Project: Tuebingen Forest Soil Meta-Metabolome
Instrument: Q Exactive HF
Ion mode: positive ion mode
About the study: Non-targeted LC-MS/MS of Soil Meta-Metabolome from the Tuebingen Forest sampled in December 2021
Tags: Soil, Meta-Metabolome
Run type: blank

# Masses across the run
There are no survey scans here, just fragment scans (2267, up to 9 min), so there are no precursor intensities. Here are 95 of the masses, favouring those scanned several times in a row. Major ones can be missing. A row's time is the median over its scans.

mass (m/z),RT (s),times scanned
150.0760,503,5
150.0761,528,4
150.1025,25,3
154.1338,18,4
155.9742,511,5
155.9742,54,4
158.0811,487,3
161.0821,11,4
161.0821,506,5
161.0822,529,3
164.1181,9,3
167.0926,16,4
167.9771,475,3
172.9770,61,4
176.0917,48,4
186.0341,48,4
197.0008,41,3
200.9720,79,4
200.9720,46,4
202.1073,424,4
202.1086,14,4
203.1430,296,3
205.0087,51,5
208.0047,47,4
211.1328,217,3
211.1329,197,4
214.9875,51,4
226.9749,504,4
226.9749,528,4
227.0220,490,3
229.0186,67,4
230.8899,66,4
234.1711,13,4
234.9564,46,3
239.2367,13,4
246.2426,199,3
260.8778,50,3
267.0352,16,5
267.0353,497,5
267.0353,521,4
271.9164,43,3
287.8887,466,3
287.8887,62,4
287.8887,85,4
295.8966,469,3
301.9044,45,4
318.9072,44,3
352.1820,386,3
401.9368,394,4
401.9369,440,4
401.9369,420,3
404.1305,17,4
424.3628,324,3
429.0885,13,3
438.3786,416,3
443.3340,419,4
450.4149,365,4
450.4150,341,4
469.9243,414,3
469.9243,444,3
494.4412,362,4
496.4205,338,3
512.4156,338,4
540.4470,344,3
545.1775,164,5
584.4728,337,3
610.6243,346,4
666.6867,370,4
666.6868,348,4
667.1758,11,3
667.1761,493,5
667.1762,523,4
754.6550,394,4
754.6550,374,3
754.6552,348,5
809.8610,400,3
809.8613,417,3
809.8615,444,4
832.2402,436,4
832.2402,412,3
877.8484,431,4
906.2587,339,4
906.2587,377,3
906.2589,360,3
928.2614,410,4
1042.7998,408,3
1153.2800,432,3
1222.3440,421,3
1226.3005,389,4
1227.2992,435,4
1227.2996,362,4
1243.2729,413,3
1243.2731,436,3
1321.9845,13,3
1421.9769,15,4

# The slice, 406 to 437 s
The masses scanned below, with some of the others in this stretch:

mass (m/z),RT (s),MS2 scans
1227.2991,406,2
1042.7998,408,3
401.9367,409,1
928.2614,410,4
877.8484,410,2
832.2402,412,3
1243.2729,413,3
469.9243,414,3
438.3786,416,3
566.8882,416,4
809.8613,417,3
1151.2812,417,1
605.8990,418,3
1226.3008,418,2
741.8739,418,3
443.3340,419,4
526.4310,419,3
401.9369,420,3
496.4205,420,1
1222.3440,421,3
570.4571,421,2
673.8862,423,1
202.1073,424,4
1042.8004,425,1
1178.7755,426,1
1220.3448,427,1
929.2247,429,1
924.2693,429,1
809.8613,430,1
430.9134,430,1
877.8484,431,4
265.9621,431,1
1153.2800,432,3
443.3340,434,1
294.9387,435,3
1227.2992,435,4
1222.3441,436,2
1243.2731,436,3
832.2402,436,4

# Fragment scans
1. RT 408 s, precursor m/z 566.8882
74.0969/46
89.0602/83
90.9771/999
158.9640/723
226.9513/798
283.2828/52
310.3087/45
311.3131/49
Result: Reads as salt cluster ion.

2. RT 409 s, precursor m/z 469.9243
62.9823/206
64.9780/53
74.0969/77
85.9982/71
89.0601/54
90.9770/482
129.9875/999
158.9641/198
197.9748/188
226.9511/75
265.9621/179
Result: Reads as inorganic or metal-containing ion.

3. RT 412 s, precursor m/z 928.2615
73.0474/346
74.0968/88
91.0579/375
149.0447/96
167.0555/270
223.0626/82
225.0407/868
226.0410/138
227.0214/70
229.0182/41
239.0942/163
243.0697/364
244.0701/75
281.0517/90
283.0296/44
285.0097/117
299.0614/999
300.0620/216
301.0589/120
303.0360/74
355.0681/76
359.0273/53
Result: Reads as siloxane background ion.

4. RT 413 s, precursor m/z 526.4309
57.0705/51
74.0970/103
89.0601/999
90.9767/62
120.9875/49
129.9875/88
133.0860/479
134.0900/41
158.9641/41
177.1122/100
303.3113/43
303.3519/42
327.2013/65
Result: Best ion formula, uncertain: C27H60NO8+. Class: Organooxygen compounds.
Peak formulas, by exact mass: m/z 57.0705 C4H9+; m/z 327.2013 C14H31O8+ loss of C13H29N
Candidates for C27H56O8 [M+NH4]+, with the chance of each: CCCCCCCCCCCCCOCCOCCOCCOCCOCCOCCOCCO 0.24; CC(C)CCCCCCCCCCOCCOCCOCCOCCOCCOCCOCCO 0.03; CCCCCCCCCCCC(C)OCCOCCOCCOCCOCCOCCOCCO (in silico) 0.03; something else 0.70

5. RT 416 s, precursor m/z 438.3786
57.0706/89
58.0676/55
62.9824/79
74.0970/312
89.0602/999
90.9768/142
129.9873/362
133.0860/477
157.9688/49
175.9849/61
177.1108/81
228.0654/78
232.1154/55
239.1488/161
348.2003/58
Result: Ion formula C23H52NO6+; adduct and structure open. Class: Organooxygen compounds.
Peak formulas, by exact mass: m/z 57.0706 C4H9+; m/z 239.1488 C10H23O6+ loss of C13H29N

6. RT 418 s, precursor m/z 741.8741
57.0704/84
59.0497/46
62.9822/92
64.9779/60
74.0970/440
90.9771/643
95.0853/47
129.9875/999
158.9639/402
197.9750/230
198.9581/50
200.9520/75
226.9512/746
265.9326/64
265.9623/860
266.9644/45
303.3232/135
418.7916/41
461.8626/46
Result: By mass alone: 74.0970 C4H12N+, 57.0704 C4H9+. No formula scored well. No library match.

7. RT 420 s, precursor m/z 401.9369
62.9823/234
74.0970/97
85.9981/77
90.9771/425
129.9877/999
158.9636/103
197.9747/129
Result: Reads as inorganic or metal-containing ion.

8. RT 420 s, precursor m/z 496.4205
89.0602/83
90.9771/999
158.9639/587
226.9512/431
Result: Best ion formula, uncertain: C26H58NO7+. Some main peaks are unassigned, so the spectrum may be mixed.

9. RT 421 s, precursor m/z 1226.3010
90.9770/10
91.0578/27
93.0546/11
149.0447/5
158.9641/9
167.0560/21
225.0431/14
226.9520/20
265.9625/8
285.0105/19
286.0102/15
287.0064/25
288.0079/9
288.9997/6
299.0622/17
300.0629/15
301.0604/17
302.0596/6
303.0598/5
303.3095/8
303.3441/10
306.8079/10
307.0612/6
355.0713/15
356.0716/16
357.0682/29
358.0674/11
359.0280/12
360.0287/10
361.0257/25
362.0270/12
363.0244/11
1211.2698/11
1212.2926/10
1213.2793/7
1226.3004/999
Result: By mass alone: 149.0447 C5H9O5+, 93.0546 C3H9O3+. No formula scored well. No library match.

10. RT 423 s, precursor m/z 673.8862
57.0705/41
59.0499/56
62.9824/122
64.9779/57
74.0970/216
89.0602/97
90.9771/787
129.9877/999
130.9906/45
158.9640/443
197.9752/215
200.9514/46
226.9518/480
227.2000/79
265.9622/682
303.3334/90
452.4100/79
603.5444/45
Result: Reads as inorganic or metal-containing ion.

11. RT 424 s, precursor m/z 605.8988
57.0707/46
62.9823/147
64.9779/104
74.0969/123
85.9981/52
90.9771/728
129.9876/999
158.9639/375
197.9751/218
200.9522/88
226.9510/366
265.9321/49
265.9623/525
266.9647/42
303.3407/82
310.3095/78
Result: Reads as inorganic or metal-containing ion.

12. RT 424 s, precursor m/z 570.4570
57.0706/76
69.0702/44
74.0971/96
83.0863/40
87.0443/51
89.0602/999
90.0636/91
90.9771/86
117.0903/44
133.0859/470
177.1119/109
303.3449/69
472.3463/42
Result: Ion C29H64NO9+, likely [M+NH4]+ of C29H60O9; structure open.
Peak formulas, by exact mass: m/z 57.0706 C4H9+; m/z 69.0702 C5H9+; m/z 83.0863 C6H11+; m/z 87.0443 C4H7O2+; m/z 89.0602 C4H9O2+; m/z 117.0903 C6H13O2+; m/z 133.0859 C6H13O3+; m/z 177.1119 C8H17O4+
Candidates for C29H60O9 [M+NH4]+, with the chance of each: CCCCCCCCCCCC(C)OCCOCCOCCOCCOCCOCCOCCOCCO 0.26; CCCCCCCCCCCCCOCCOCCOCCOCCOCCOCCOCCOCCO 0.14; CCCCCCCCCCC(CC)OCCOCCOCCOCCOCCOCCOCCOCCO (in silico) 0.04; CCCCCCC(CCCCCC)OCCOCCOCCOCCOCCOCCOCCOCCO (in silico) 0.03; something else 0.53

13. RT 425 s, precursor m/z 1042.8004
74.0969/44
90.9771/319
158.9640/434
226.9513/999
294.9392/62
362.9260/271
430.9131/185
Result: Reads as salt cluster ion.

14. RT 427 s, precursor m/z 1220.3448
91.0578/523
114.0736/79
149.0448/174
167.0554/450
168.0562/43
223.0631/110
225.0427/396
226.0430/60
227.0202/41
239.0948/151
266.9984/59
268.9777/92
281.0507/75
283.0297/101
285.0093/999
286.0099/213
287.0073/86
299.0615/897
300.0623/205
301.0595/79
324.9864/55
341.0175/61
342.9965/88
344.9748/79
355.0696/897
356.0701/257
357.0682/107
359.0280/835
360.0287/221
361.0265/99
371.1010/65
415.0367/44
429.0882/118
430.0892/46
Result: Reads as siloxane background ion.

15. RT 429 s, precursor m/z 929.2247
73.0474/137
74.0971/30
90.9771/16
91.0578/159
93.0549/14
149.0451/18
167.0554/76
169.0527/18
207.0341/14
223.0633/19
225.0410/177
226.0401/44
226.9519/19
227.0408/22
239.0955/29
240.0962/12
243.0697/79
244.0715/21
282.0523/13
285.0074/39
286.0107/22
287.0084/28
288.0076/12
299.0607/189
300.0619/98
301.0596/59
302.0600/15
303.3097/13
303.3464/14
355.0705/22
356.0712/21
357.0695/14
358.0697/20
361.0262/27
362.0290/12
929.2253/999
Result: By mass alone: 149.0451 C5H9O5+, 93.0549 C3H9O3+. No formula scored well. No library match.

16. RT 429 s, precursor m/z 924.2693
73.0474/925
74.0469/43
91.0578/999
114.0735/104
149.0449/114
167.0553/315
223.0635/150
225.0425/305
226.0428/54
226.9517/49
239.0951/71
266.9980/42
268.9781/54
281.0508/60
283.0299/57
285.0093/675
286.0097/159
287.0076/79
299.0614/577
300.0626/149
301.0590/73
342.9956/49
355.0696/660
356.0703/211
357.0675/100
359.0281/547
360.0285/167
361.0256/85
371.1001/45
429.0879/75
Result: Reads as siloxane background ion.

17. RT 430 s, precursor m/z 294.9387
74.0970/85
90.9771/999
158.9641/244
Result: Reads as salt cluster ion.

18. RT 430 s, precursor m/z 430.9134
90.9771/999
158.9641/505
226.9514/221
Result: Reads as salt cluster ion.

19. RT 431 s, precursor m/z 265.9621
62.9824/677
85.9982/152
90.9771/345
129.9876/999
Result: Reads as inorganic or metal-containing ion.

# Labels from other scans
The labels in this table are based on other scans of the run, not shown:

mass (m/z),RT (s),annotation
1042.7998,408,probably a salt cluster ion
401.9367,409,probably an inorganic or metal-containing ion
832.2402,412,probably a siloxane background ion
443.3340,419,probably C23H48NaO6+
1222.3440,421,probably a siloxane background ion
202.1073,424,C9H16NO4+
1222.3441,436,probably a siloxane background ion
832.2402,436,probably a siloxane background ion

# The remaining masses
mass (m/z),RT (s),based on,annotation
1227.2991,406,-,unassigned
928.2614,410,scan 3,probably a siloxane background ion
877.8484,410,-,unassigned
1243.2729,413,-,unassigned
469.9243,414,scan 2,probably an inorganic or metal-containing ion
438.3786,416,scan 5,C23H52NO6+
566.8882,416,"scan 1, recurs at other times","probably a salt cluster ion (perhaps background, or a peak's tail)"
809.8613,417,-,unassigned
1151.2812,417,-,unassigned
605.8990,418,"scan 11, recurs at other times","probably an inorganic or metal-containing ion (perhaps background, or a peak's tail)"
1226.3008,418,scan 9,unassigned
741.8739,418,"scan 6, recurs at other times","unassigned (perhaps background, or a peak's tail)"
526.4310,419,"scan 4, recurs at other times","tentatively C27H60NO8+ (perhaps background, or a peak's tail)"
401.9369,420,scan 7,probably an inorganic or metal-containing ion
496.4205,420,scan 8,tentatively C26H58NO7+ (the spectrum may be mixed)
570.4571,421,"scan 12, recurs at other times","probably C29H60O9 [M+NH4]+ (perhaps background, or a peak's tail)"
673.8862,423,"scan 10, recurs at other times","probably an inorganic or metal-containing ion (perhaps background, or a peak's tail)"
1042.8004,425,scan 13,probably a salt cluster ion
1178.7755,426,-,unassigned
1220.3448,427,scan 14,probably a siloxane background ion
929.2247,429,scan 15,unassigned
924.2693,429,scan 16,probably a siloxane background ion
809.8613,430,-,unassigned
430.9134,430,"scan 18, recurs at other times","probably a salt cluster ion (perhaps background, or a peak's tail)"
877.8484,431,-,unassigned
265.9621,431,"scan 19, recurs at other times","probably an inorganic or metal-containing ion (perhaps background, or a peak's tail)"
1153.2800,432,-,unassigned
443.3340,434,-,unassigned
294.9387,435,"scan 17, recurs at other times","probably a salt cluster ion (perhaps background, or a peak's tail)"
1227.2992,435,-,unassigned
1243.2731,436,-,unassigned